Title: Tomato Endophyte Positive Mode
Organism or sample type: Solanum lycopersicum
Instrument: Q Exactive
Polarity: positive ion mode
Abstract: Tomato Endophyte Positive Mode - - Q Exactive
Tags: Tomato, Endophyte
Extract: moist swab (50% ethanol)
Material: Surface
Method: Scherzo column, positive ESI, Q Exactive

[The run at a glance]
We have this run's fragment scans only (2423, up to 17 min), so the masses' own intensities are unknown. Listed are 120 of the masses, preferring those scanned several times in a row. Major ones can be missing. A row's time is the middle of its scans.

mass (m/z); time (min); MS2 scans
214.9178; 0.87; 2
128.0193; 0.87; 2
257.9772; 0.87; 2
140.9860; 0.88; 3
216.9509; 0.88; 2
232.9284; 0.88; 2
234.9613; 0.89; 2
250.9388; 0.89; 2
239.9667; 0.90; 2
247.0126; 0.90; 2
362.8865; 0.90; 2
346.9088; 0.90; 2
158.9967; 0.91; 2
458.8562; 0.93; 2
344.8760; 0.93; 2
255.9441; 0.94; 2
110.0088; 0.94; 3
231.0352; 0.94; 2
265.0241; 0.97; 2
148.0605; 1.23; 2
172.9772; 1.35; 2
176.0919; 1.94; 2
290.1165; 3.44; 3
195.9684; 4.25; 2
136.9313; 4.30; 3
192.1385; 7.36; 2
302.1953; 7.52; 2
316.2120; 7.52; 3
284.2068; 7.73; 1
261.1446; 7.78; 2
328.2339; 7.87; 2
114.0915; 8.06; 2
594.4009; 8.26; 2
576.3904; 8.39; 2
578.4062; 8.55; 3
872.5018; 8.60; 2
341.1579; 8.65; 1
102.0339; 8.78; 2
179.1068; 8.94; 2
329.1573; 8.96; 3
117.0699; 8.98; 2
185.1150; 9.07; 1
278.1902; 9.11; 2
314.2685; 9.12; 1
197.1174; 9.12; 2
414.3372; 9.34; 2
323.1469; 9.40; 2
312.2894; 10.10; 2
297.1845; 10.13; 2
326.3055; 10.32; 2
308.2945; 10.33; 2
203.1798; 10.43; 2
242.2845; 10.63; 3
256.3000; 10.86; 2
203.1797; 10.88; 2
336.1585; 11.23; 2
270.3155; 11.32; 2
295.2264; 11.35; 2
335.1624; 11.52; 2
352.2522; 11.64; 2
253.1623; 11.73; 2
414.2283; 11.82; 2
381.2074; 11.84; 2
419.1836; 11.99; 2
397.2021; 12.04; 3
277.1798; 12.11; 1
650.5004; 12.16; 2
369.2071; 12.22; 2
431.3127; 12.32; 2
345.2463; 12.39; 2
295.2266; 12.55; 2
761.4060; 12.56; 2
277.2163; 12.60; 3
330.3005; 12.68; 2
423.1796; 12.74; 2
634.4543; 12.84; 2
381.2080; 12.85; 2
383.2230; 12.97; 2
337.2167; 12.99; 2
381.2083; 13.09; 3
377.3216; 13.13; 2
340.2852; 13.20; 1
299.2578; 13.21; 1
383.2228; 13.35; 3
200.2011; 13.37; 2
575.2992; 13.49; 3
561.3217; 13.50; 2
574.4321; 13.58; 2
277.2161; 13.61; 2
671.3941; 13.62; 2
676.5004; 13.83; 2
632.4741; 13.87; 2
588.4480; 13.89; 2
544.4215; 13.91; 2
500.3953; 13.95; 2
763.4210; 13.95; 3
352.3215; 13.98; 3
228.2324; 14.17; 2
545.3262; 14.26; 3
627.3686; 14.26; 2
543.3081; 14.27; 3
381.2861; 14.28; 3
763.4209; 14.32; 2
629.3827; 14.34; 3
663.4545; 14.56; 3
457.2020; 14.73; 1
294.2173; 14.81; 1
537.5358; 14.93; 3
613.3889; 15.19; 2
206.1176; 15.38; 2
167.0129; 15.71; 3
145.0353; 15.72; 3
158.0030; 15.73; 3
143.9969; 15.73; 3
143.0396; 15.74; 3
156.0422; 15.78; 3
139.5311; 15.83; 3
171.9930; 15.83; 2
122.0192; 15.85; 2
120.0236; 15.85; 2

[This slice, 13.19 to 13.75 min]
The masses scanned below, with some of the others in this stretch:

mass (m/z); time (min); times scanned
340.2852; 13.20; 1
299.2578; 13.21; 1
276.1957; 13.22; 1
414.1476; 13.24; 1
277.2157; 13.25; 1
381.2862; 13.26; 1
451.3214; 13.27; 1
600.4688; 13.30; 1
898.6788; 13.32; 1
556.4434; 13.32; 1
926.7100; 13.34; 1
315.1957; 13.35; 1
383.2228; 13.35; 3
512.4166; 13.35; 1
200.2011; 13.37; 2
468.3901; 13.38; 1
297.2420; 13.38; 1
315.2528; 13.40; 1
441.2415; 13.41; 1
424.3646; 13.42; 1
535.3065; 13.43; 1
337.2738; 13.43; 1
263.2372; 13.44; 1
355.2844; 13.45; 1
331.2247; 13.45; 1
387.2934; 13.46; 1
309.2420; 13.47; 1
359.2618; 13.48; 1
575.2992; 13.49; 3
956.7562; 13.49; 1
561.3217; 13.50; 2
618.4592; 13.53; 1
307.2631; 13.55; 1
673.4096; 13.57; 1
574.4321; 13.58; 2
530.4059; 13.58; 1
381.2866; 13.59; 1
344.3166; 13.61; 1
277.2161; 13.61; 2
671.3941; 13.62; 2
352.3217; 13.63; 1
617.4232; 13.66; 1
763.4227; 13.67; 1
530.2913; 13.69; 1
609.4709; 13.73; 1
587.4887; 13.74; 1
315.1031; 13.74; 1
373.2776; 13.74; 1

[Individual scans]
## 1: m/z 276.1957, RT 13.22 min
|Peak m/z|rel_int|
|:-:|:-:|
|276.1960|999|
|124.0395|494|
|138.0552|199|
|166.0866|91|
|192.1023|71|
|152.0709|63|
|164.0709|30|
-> Composition C17H26NO2+; not identified further. (p = 1.00).
Assigned peaks: 124.0395: C6H6NO2+ | 138.0552: C7H8NO2+ | 152.0709: C8H10NO2+ | 164.0709: C9H10NO2+ | 166.0866: C9H12NO2+ | 192.1023: C11H14NO2+ (loss of C6H12) | 276.1960: C17H26NO2+ (precursor)

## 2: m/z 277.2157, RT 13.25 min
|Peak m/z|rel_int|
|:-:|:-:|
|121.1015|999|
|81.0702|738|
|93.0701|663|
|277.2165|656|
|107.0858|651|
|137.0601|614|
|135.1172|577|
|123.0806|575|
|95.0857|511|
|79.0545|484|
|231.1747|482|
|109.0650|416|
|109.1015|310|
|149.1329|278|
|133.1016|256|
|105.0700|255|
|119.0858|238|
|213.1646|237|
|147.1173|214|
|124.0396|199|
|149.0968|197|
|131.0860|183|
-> Composition C18H29O2+; not identified further. (p = 1.00). Class: Fatty Acyls.
Assigned peaks: 79.0545: C6H7+ | 81.0702: C6H9+ | 93.0701: C7H9+ | 95.0857: C7H11+ | 105.0700: C8H9+ | 107.0858: C8H11+ | 109.0650: C7H9O+ | 109.1015: C8H13+ | 119.0858: C9H11+ | 121.1015: C9H13+ | 123.0806: C8H11O+ | 131.0860: C10H11+ | 133.1016: C10H13+ | 135.1172: C10H15+ | 137.0601: C8H9O2+ | 147.1173: C11H15+ | 149.0968: C10H13O+ | 149.1329: C11H17+ | 213.1646: C16H21+ | 231.1747: C16H23O+ (loss of C2H6O) | 277.2165: C18H29O2+ (precursor)

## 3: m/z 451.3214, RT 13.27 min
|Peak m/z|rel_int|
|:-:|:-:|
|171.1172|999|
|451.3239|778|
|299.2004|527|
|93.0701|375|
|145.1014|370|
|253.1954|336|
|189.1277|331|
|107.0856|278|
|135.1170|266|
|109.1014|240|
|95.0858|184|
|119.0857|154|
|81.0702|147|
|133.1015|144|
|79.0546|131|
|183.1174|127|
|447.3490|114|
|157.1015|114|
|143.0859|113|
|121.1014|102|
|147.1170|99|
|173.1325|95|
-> Composition C30H43O3+; not identified further. (p = 1.00).
Assigned peaks: 79.0546: C6H7+ | 81.0702: C6H9+ | 93.0701: C7H9+ | 95.0858: C7H11+ | 107.0856: C8H11+ | 109.1014: C8H13+ | 119.0857: C9H11+ | 121.1014: C9H13+ | 133.1015: C10H13+ | 135.1170: C10H15+ | 143.0859: C11H11+ | 145.1014: C11H13+ | 147.1170: C11H15+ | 157.1015: C12H13+ | 171.1172: C13H15+ | 173.1325: C13H17+ | 183.1174: C14H15+ | 189.1277: C13H17O+ | 253.1954: C19H25+ | 299.2004: C20H27O2+ | 451.3239: C30H43O3+ (precursor)

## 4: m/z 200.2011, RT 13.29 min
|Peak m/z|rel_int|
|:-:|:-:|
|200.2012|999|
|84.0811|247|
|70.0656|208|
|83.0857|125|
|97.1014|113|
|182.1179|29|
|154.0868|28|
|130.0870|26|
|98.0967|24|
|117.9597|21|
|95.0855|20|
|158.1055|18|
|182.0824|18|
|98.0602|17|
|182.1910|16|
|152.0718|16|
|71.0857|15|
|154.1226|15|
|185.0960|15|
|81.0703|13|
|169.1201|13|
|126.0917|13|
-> Likely formula C12H25NO ([M+H]+, ion C12H26NO+). (p = 0.84).
Assigned peaks: 70.0656: C4H8N+ | 71.0857: C5H11+ | 81.0703: C6H9+ | 83.0857: C6H11+ | 84.0811: C5H10N+ | 95.0855: C7H11+ | 97.1014: C7H13+ | 98.0967: C6H12N+ | 182.1910: C12H24N+ (loss of H2O) | 200.2012: C12H26NO+ (precursor)

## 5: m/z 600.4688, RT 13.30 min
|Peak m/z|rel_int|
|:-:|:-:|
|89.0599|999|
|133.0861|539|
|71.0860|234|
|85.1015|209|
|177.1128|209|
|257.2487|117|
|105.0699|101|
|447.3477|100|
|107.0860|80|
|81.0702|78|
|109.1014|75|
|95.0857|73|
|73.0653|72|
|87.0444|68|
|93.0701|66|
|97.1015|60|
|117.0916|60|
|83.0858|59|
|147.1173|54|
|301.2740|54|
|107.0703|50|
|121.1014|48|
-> C30H62O10, [M+NH4]+: Polidocanol or an isomer (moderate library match). CCCCCCCCCCCCOCCOCCOCCOCCOCCOCCOCCOCCOCCO The spectrum does not place double bonds or branches.
Assigned peaks: 71.0860: C5H11+ | 73.0653: C4H9O+ | 85.1015: C6H13+ | 89.0599: C4H9O2+ | 117.0916: C6H13O2+ | 133.0861: C6H13O3+ | 177.1128: C8H17O4+ | 257.2487: C16H33O2+ | 301.2740: C18H37O3+

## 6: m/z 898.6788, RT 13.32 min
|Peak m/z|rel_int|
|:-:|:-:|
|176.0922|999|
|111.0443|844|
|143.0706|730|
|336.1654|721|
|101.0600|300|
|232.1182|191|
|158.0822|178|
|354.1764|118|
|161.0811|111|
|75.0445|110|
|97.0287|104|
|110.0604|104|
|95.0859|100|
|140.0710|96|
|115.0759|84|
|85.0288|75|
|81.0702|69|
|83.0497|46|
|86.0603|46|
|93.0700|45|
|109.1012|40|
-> By mass alone: 143.0706 C7H11O3+, 140.0710 C7H10NO2+, 115.0759 C6H11O2+, 111.0443 C6H7O2+, 110.0604 C6H8NO+, 101.0600 C5H9O2+, 97.0287 C5H5O2+, 95.0859 C7H11+, 85.0288 C4H5O2+, 81.0702 C6H9+, 75.0445 C3H7O2+.

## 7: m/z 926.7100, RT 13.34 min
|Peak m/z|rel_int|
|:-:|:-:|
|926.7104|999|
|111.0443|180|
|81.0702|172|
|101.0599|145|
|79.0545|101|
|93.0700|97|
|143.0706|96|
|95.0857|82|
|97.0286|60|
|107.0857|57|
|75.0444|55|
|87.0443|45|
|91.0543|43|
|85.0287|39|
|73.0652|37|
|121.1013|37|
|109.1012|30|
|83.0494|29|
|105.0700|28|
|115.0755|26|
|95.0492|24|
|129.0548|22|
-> By mass alone: 143.0706 C7H11O3+, 129.0548 C6H9O3+, 121.1013 C9H13+, 115.0755 C6H11O2+, 111.0443 C6H7O2+, 109.1012 C8H13+, 107.0857 C8H11+, 105.0700 C8H9+, 101.0599 C5H9O2+, 97.0286 C5H5O2+, 95.0857 C7H11+, 95.0492 C6H7O+, 93.0700 C7H9+, 91.0543 C7H7+, 87.0443 C4H7O2+, 85.0287 C4H5O2+, 83.0494 C5H7O+, 81.0702 C6H9+, 79.0545 C6H7+, 75.0444 C3H7O2+, 73.0652 C4H9O+.

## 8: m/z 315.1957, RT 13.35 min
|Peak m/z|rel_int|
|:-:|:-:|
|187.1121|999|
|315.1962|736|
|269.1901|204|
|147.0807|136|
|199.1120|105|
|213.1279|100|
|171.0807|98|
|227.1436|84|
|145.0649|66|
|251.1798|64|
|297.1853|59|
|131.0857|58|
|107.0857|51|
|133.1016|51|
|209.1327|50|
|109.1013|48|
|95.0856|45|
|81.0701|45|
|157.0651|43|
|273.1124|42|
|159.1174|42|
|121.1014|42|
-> Formula C20H26O3, ion [M+H]+. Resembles 1,4a-dimethyl-9-oxo-7-propan-2-yl-3,4,10,10a-tetrahydro-2H-phenanthrene-1-carboxylic acid (c12cc(C(C)C)ccc1C1(C)CCCC(C)(C(=O)O)C1CC2=O) but not peak for peak; possibly an isomer.
Assigned peaks: 81.0701: C6H9+ | 107.0857: C8H11+ | 109.1013: C8H13+ | 131.0857: C10H11+ | 133.1016: C10H13+ | 145.0649: C10H9O+ | 147.0807: C10H11O+ | 157.0651: C11H9O+ | 159.1174: C12H15+ | 171.0807: C12H11O+ | 187.1121: C13H15O+ | 199.1120: C14H15O+ | 209.1327: C16H17+ | 213.1279: C15H17O+ | 227.1436: C16H19O+ (loss of C4H8O2) | 251.1798: C19H23+ (loss of CH2O2 + H2O) | 269.1901: C19H25O+ (loss of CH2O2) | 315.1962: C20H27O3+ (precursor)

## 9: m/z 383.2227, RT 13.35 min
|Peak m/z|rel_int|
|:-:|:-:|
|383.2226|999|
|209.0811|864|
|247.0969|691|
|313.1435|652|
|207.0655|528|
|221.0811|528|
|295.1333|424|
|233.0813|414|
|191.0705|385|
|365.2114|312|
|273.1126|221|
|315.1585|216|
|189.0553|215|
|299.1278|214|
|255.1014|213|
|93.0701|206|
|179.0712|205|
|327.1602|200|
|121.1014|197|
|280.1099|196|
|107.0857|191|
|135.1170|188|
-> Precursor ion composition C24H31O4+; no structure assigned.
Assigned peaks: 93.0701: C7H9+ | 107.0857: C8H11+ | 121.1014: C9H13+ | 135.1170: C10H15+ | 179.0712: C10H11O3+ | 189.0553: C11H9O3+ | 191.0705: C11H11O3+ | 207.0655: C11H11O4+ | 209.0811: C11H13O4+ | 221.0811: C12H13O4+ | 233.0813: C13H13O4+ | 247.0969: C14H15O4+ | 255.1014: C16H15O3+ | 273.1126: C16H17O4+ | 280.1099: C18H16O3+• | 295.1333: C19H19O3+ (loss of C5H12O) | 299.1278: C18H19O4+ (loss of C6H12) | 313.1435: C19H21O4+ (loss of C5H10) | 315.1585: C19H23O4+ (loss of C5H8) | 327.1602: C20H23O4+ (loss of C4H8) | 365.2114: C24H29O3+ (loss of H2O) | 383.2226: C24H31O4+ (precursor)

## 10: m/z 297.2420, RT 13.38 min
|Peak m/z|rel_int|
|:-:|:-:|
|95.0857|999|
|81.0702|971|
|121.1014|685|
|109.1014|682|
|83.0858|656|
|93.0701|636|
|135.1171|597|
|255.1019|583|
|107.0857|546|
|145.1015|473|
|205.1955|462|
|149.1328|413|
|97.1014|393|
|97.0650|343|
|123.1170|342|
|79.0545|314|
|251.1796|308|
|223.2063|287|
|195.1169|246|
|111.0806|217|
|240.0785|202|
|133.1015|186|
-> Composition C18H33O3+; not identified further. (p = 1.00).
Assigned peaks: 79.0545: C6H7+ | 81.0702: C6H9+ | 83.0858: C6H11+ | 93.0701: C7H9+ | 95.0857: C7H11+ | 97.0650: C6H9O+ | 97.1014: C7H13+ | 107.0857: C8H11+ | 109.1014: C8H13+ | 111.0806: C7H11O+ | 121.1014: C9H13+ | 123.1170: C9H15+ | 133.1015: C10H13+ | 135.1171: C10H15+ | 145.1015: C11H13+ | 149.1328: C11H17+ | 205.1955: C15H25+ (loss of C3H8O3) | 223.2063: C15H27O+ (loss of C3H6O2)

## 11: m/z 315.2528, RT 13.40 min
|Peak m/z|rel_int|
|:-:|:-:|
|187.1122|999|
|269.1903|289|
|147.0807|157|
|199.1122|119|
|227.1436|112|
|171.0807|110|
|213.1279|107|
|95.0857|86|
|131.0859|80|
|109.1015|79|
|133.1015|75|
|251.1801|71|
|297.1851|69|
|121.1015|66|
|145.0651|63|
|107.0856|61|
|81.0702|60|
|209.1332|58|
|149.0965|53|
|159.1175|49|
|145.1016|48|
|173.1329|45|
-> Composition C18H35O4+; not identified further. A better scan would help confirm this. Much of the strong signal is not assigned to this ion.

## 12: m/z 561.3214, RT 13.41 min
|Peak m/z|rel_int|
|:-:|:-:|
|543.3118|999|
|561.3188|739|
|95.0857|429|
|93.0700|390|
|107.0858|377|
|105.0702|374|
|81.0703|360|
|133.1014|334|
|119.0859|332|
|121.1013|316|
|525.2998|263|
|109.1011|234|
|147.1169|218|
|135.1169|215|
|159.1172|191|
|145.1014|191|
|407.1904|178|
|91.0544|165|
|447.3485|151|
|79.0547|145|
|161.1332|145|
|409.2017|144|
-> Best ion formula, uncertain: C35H45O6+. (p = 0.50).
Assigned peaks: 79.0547: C6H7+ | 81.0703: C6H9+ | 91.0544: C7H7+ | 93.0700: C7H9+ | 95.0857: C7H11+ | 105.0702: C8H9+ | 107.0858: C8H11+ | 109.1011: C8H13+ | 119.0859: C9H11+ | 121.1013: C9H13+ | 133.1014: C10H13+ | 135.1169: C10H15+ | 145.1014: C11H13+ | 147.1169: C11H15+ | 159.1172: C12H15+ | 161.1332: C12H17+ | 409.2017: C25H29O5+ | 525.2998: C35H41O4+ (loss of 2 H2O) | 543.3118: C35H43O5+ (loss of H2O) | 561.3188: C35H45O6+ (precursor)

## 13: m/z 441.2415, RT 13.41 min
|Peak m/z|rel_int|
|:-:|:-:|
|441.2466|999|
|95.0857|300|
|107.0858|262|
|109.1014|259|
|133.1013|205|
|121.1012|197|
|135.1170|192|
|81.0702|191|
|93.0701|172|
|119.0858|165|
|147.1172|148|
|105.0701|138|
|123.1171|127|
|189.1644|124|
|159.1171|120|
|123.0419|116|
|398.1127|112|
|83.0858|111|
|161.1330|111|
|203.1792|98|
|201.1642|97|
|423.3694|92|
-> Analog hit: 3Beta-Hydroxy-23,24-Bisnorchol-5-Enic Acid | CC(C(=O)O)C1CCC2C3CC=C4CC(O)CCC4(C)C3CCC12C | [M+K]+ | delta +56.0262 | +C3H4O. Likely C25H38O4, observed as [M+K]+. The link is tentative.
Assigned peaks: 81.0702: C6H9+ | 83.0858: C6H11+ | 93.0701: C7H9+ | 95.0857: C7H11+ | 105.0701: C8H9+ | 107.0858: C8H11+ | 109.1014: C8H13+ | 119.0858: C9H11+ | 121.1012: C9H13+ | 123.1171: C9H15+ | 133.1013: C10H13+ | 135.1170: C10H15+ | 147.1172: C11H15+ | 159.1171: C12H15+ | 161.1330: C12H17+ | 201.1642: C15H21+

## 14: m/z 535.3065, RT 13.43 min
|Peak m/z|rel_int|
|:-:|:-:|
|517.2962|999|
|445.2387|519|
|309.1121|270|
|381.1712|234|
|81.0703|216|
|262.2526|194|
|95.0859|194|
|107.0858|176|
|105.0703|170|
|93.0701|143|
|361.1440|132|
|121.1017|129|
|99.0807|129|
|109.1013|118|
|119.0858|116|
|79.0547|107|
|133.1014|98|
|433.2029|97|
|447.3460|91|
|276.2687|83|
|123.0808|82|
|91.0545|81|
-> Best ion formula, uncertain: C33H43O6+. (p = 0.57).
Assigned peaks: 79.0547: C6H7+ | 81.0703: C6H9+ | 91.0545: C7H7+ | 93.0701: C7H9+ | 95.0859: C7H11+ | 99.0807: C6H11O+ | 105.0703: C8H9+ | 107.0858: C8H11+ | 109.1013: C8H13+ | 119.0858: C9H11+ | 121.1017: C9H13+ | 123.0808: C8H11O+ | 133.1014: C10H13+ | 309.1121: C19H17O4+ | 361.1440: C23H21O4+ | 381.1712: C23H25O5+ | 433.2029: C27H29O5+ | 445.2387: C29H33O4+ (loss of C4H10O2) | 517.2962: C33H41O5+ (loss of H2O)

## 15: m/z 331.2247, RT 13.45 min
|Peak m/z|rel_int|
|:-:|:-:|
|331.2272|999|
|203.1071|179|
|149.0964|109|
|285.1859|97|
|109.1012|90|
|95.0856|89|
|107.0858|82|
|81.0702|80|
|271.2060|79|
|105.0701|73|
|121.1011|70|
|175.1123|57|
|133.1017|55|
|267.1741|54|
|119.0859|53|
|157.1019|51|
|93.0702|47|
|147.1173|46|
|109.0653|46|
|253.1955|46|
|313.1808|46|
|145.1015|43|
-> By mass alone: 149.0964 C10H13O+, 147.1173 C11H15+, 133.1017 C10H13+, 121.1011 C9H13+, 119.0859 C9H11+, 109.1012 C8H13+, 109.0653 C7H9O+, 107.0858 C8H11+, 105.0701 C8H9+, 95.0856 C7H11+, 93.0702 C7H9+, 81.0702 C6H9+.

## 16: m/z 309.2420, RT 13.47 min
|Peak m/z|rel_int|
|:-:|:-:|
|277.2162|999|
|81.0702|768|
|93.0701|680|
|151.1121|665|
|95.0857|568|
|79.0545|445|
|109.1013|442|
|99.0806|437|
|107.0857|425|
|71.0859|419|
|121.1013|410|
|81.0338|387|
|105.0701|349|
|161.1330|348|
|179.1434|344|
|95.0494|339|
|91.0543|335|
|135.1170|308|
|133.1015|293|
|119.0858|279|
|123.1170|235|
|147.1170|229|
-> Probably FA 18:3;O methyl ester, C19H32O3, as [M+H]+. (p = 0.74).
Assigned peaks: 71.0859: C5H11+ | 79.0545: C6H7+ | 81.0338: C5H5O+ | 81.0702: C6H9+ | 91.0543: C7H7+ | 93.0701: C7H9+ | 95.0494: C6H7O+ | 95.0857: C7H11+ | 99.0806: C6H11O+ | 105.0701: C8H9+ | 107.0857: C8H11+ | 109.1013: C8H13+ | 119.0858: C9H11+ | 121.1013: C9H13+ | 123.1170: C9H15+ | 133.1015: C10H13+ | 135.1170: C10H15+ | 147.1170: C11H15+ | 151.1121: C10H15O+ | 161.1330: C12H17+ | 179.1434: C12H19O+ | 277.2162: C18H29O2+ (loss of CH4O)

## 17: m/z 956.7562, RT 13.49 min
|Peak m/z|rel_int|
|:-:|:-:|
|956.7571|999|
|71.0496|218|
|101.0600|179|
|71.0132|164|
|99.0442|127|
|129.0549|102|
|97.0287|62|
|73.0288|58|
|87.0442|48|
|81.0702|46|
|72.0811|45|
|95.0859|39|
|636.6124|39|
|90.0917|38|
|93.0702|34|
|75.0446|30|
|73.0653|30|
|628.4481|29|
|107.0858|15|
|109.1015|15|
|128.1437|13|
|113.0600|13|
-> By mass alone: 129.0549 C6H9O3+, 128.1437 C8H18N+, 113.0600 C6H9O2+, 109.1015 C8H13+, 107.0858 C8H11+, 101.0600 C5H9O2+, 99.0442 C5H7O2+, 97.0287 C5H5O2+, 95.0859 C7H11+, 93.0702 C7H9+, 90.0917 C4H12NO+, 87.0442 C4H7O2+, 81.0702 C6H9+, 75.0446 C3H7O2+, 73.0653 C4H9O+, 73.0288 C3H5O2+, 72.0811 C4H10N+, 71.0496 C4H7O+, 71.0132 C3H3O2+.

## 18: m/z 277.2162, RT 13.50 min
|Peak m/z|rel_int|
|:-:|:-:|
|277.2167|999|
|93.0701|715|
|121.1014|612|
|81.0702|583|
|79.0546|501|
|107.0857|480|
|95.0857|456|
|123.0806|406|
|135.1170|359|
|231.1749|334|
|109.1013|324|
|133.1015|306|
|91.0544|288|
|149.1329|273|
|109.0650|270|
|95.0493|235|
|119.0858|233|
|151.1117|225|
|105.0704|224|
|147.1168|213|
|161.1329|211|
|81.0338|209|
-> Composition C18H29O2+; not identified further. (p = 1.00).
Assigned peaks: 79.0546: C6H7+ | 81.0338: C5H5O+ | 81.0702: C6H9+ | 91.0544: C7H7+ | 93.0701: C7H9+ | 95.0493: C6H7O+ | 95.0857: C7H11+ | 105.0704: C8H9+ | 107.0857: C8H11+ | 109.0650: C7H9O+ | 109.1013: C8H13+ | 119.0858: C9H11+ | 121.1014: C9H13+ | 123.0806: C8H11O+ | 133.1015: C10H13+ | 135.1170: C10H15+ | 147.1168: C11H15+ | 149.1329: C11H17+ | 151.1117: C10H15O+ | 161.1329: C12H17+ | 231.1749: C16H23O+ (loss of C2H6O) | 277.2167: C18H29O2+ (precursor)

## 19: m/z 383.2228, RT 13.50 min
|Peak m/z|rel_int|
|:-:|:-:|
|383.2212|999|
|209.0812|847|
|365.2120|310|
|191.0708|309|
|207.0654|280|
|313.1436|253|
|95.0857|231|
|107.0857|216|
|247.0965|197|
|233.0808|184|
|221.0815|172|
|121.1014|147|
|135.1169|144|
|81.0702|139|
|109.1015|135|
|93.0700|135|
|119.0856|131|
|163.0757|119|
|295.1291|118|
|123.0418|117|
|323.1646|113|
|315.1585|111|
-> The ion is best explained as C24H31O4+.
Assigned peaks: 81.0702: C6H9+ | 93.0700: C7H9+ | 95.0857: C7H11+ | 107.0857: C8H11+ | 109.1015: C8H13+ | 119.0856: C9H11+ | 121.1014: C9H13+ | 135.1169: C10H15+ | 163.0757: C10H11O2+ | 191.0708: C11H11O3+ | 207.0654: C11H11O4+ | 209.0812: C11H13O4+ | 221.0815: C12H13O4+ | 233.0808: C13H13O4+ | 247.0965: C14H15O4+ | 313.1436: C19H21O4+ (loss of C5H10) | 315.1585: C19H23O4+ (loss of C5H8) | 323.1646: C21H23O3+ (loss of C3H8O) | 365.2120: C24H29O3+ (loss of H2O) | 383.2212: C24H31O4+ (precursor)

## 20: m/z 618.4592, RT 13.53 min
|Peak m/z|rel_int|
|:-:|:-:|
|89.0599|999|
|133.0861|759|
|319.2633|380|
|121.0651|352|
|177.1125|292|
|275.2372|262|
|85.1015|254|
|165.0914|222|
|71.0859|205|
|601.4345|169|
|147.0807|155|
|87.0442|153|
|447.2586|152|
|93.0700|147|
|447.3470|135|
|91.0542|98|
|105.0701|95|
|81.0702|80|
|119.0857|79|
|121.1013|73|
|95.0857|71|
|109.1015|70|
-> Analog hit: Nonoxynol-9 | CCCCCCCCCc1ccc(OCCOCCOCCOCCOCCOCCOCCOCCOCCO)cc1 | [M+NH4]+ | delta -15.9949 | -O. Ion C33H64NO9+, neutral C33H60O9. Suggests one oxygen fewer (a deoxy form). Treat the relationship as a lead only.
Assigned peaks: 71.0859: C5H11+ | 85.1015: C6H13+ | 87.0442: C4H7O2+ | 91.0542: C7H7+ | 93.0700: C7H9+ | 105.0701: C8H9+ | 119.0857: C9H11+ | 121.0651: C8H9O+ | 147.0807: C10H11O+ | 165.0914: C10H13O2+ | 275.2372: C19H31O+ | 319.2633: C21H35O2+ | 601.4345: C33H61O9+ (loss of NH3)

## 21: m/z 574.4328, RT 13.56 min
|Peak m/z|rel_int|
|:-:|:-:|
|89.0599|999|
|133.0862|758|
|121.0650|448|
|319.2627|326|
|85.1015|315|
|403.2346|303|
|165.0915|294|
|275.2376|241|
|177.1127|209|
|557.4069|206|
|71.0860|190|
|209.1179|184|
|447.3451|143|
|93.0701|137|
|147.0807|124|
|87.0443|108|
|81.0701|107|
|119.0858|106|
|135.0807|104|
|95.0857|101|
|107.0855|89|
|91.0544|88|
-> Likely formula C31H56O8 ([M+NH4]+, ion C31H60NO8+). (p = 0.95).
Chance of each structure for C31H56O8 [M+NH4]+: CCCCCCCCCCCc1ccc(OCCOCCOCCOCCOCCOCCOCCO)cc1 (in silico): 0.15 | other: 0.85
Assigned peaks: 71.0860: C5H11+ | 81.0701: C6H9+ | 85.1015: C6H13+ | 87.0443: C4H7O2+ | 91.0544: C7H7+ | 93.0701: C7H9+ | 95.0857: C7H11+ | 107.0855: C8H11+ | 119.0858: C9H11+ | 121.0650: C8H9O+ | 135.0807: C9H11O+ | 147.0807: C10H11O+ | 165.0915: C10H13O2+ | 209.1179: C12H17O3+ | 275.2376: C19H31O+ | 403.2346: C20H35O8+ | 557.4069: C31H57O8+ (loss of NH3)

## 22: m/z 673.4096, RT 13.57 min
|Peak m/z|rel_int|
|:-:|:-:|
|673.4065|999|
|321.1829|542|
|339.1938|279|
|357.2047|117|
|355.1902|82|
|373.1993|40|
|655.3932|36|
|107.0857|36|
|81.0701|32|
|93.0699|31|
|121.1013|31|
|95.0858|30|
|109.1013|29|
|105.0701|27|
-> Likely formula C40H58O7 ([M+Na]+, ion C40H58NaO7+). (p = 0.70).
Chance of each structure for C40H58O7 [M+Na]+: CC1=CC2OC(OOC3OC4C=C(C)CCC=C(C)CCC5OC5(C)CC(O)C4=C3C)C(C)=C2CCC2(C)OC2CCC(C)=CCC1 (in silico): 0.04 | CC1=CC2OC(OOC3OC4C=C(CO)CCC=C(C)CCC5OC5(C)CCC4=C3C)C(C)=C2CCC2(C)OC2CCC(C)=CCC1 (in silico): 0.03 | CC1=CC2OC(OOC3OC4C=C(C)CC(O)C=C(C)CCC5OC5(C)CCC4=C3C)C(C)=C2CCC2(C)OC2CCC(C)=CCC1 (in silico): 0.03 | other: 0.90
Assigned peaks: 81.0701: C6H9+ | 93.0699: C7H9+ | 95.0858: C7H11+ | 105.0701: C8H9+ | 107.0857: C8H11+ | 109.1013: C8H13+ | 121.1013: C9H13+ | 321.1829: C20H26NaO2+ | 339.1938: C20H28NaO3+ | 355.1902: C22H27O4+ | 357.2047: C20H30NaO4+ | 373.1993: C20H30NaO5+ | 673.4065: C40H58NaO7+ (precursor)

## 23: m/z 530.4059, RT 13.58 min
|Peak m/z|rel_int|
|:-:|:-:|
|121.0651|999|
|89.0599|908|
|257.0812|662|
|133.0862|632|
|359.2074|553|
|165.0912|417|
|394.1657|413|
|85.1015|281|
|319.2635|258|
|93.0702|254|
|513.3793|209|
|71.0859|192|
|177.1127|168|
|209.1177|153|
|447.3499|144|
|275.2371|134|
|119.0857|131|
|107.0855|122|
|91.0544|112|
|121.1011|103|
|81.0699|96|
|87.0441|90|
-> Likely formula C29H52O7 ([M+NH4]+, ion C29H56NO7+). (p = 0.97).
Assigned peaks: 71.0859: C5H11+ | 81.0699: C6H9+ | 85.1015: C6H13+ | 87.0441: C4H7O2+ | 91.0544: C7H7+ | 93.0702: C7H9+ | 107.0855: C8H11+ | 119.0857: C9H11+ | 121.0651: C8H9O+ | 121.1011: C9H13+ | 165.0912: C10H13O2+ | 209.1177: C12H17O3+ | 275.2371: C19H31O+ | 359.2074: C18H31O7+ | 513.3793: C29H53O7+ (loss of NH3)

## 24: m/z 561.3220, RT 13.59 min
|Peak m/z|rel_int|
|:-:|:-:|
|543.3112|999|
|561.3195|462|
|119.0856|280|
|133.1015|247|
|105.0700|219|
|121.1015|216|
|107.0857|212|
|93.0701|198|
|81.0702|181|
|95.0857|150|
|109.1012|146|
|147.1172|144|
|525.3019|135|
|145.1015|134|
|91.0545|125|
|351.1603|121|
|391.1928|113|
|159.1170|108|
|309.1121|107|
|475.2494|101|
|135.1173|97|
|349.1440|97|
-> Best ion formula, uncertain: C35H45O6+. (p = 0.50).
Assigned peaks: 81.0702: C6H9+ | 91.0545: C7H7+ | 93.0701: C7H9+ | 95.0857: C7H11+ | 105.0700: C8H9+ | 107.0857: C8H11+ | 109.1012: C8H13+ | 119.0856: C9H11+ | 121.1015: C9H13+ | 133.1015: C10H13+ | 135.1173: C10H15+ | 145.1015: C11H13+ | 147.1172: C11H15+ | 159.1170: C12H15+ | 309.1121: C19H17O4+ | 349.1440: C22H21O4+ | 351.1603: C22H23O4+ | 391.1928: C25H27O4+ | 475.2494: C30H35O5+ (loss of C5H10O) | 525.3019: C35H41O4+ (loss of 2 H2O) | 543.3112: C35H43O5+ (loss of H2O) | 561.3195: C35H45O6+ (precursor)

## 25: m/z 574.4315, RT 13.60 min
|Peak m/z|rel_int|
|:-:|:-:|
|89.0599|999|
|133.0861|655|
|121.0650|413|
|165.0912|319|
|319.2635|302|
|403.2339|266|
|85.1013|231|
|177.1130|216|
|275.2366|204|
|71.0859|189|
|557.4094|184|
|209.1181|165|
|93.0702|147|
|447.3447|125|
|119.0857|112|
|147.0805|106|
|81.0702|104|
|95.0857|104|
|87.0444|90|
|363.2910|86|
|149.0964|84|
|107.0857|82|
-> Likely formula C31H56O8 ([M+NH4]+, ion C31H60NO8+). (p = 0.95).
Chance of each structure for C31H56O8 [M+NH4]+: CCCCCCCCCCCc1ccc(OCCOCCOCCOCCOCCOCCOCCO)cc1 (in silico): 0.15 | other: 0.85
Assigned peaks: 71.0859: C5H11+ | 81.0702: C6H9+ | 85.1013: C6H13+ | 87.0444: C4H7O2+ | 93.0702: C7H9+ | 95.0857: C7H11+ | 107.0857: C8H11+ | 119.0857: C9H11+ | 121.0650: C8H9O+ | 147.0805: C10H11O+ | 149.0964: C10H13O+ | 165.0912: C10H13O2+ | 209.1181: C12H17O3+ | 275.2366: C19H31O+ | 403.2339: C20H35O8+

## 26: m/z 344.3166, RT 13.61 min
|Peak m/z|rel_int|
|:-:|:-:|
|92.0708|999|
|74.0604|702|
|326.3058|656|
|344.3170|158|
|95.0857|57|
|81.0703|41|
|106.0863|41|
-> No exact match. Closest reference: Thr-C17:0, CCCCCCCCCCCCCCCCC(=O)NC(C(=O)O)C(C)O ([M+H]+ 372.3108), shifted by -27.9949 (-CO). Likely C20H41NO3, observed as [M+H]+. The scaffold is a hypothesis.
Assigned peaks: 74.0604: C3H8NO+ | 81.0703: C6H9+ | 92.0708: C3H10NO2+ | 95.0857: C7H11+ | 326.3058: C20H40NO2+ (loss of H2O) | 344.3170: C20H42NO3+ (precursor)

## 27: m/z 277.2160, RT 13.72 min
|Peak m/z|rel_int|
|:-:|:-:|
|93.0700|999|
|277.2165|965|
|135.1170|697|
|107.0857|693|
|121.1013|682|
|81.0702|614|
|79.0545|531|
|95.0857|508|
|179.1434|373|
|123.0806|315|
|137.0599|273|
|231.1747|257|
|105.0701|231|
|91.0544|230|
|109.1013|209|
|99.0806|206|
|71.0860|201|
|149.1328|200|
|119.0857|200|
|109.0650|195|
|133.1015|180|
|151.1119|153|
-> Composition C18H29O2+; not identified further. (p = 1.00).
Assigned peaks: 71.0860: C5H11+ | 79.0545: C6H7+ | 81.0702: C6H9+ | 91.0544: C7H7+ | 93.0700: C7H9+ | 95.0857: C7H11+ | 99.0806: C6H11O+ | 105.0701: C8H9+ | 107.0857: C8H11+ | 109.0650: C7H9O+ | 109.1013: C8H13+ | 119.0857: C9H11+ | 121.1013: C9H13+ | 123.0806: C8H11O+ | 133.1015: C10H13+ | 135.1170: C10H15+ | 137.0599: C8H9O2+ | 149.1328: C11H17+ | 151.1119: C10H15O+ | 179.1434: C12H19O+ (loss of C6H10O) | 231.1747: C16H23O+ (loss of C2H6O) | 277.2165: C18H29O2+ (precursor)

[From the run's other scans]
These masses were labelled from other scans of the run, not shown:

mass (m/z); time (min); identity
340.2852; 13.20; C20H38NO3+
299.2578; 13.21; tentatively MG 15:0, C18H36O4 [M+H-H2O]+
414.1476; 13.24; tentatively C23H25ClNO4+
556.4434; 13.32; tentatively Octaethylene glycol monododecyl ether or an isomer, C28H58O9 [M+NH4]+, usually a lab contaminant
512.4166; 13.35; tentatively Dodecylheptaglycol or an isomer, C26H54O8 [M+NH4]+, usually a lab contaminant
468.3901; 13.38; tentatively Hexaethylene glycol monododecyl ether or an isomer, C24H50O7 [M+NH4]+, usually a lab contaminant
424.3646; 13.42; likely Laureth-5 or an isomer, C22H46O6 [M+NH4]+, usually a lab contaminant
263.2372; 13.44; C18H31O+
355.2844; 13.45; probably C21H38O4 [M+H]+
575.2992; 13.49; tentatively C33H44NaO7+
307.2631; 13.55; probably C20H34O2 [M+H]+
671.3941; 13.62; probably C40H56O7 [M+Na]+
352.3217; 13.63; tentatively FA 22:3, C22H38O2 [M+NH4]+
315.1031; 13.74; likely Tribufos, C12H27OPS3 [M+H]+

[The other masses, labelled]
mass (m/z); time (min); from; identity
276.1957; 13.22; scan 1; C17H26NO2+
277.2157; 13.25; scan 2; C18H29O2+
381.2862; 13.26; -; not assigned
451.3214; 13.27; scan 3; C30H43O3+
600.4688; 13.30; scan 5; tentatively Polidocanol or an isomer, C30H62O10 [M+NH4]+, usually a lab contaminant
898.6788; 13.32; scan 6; not assigned
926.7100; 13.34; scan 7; not assigned
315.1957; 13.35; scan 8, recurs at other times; tentatively 1,4a-dimethyl-9-oxo-7-propan-2-yl-3,4,10,10a-tetrahydro-2H-phenanthrene-1-carboxylic acid or an isomer, C20H26O3 [M+H]+ (perhaps background, or a peak's tail)
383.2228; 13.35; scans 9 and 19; C24H31O4+
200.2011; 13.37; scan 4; probably C12H25NO [M+H]+
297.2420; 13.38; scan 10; C18H33O3+
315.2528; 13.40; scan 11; probably C18H35O4+ (the spectrum may be mixed)
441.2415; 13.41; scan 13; probably C25H38O4 [M+K]+
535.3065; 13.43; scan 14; tentatively C33H43O6+
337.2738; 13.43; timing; probably [M+H-H2O]+ of the molecule that gives 355.2844 (C21H38O4)
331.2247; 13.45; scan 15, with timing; probably [M+Na]+ of the molecule that gives 309.2420 (likely FA 18:3;O methyl ester)
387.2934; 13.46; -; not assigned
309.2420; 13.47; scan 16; likely FA 18:3;O methyl ester, C19H32O3 [M+H]+
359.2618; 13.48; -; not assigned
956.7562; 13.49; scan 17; not assigned
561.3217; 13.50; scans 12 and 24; tentatively C35H45O6+
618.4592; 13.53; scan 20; probably C33H60O9 [M+NH4]+
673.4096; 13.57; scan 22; probably C40H58O7 [M+Na]+
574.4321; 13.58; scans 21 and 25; probably C31H56O8 [M+NH4]+
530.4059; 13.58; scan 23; probably C29H52O7 [M+NH4]+
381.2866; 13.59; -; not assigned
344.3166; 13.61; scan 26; probably C20H41NO3 [M+H]+
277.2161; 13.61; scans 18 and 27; C18H29O2+
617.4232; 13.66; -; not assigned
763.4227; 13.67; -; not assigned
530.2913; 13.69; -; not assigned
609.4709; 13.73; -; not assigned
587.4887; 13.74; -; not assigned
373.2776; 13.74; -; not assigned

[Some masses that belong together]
- At 13.45 min, 2 masses probably come from one molecule, C21H38O4: 355.2844 [M+H]+ and 337.2738 [M+H-H2O]+.
- At 13.47 min, 2 masses probably come from one molecule, likely FA 18:3;O methyl ester (C19H32O3): 309.2420 [M+H]+ and 331.2247 [M+Na]+.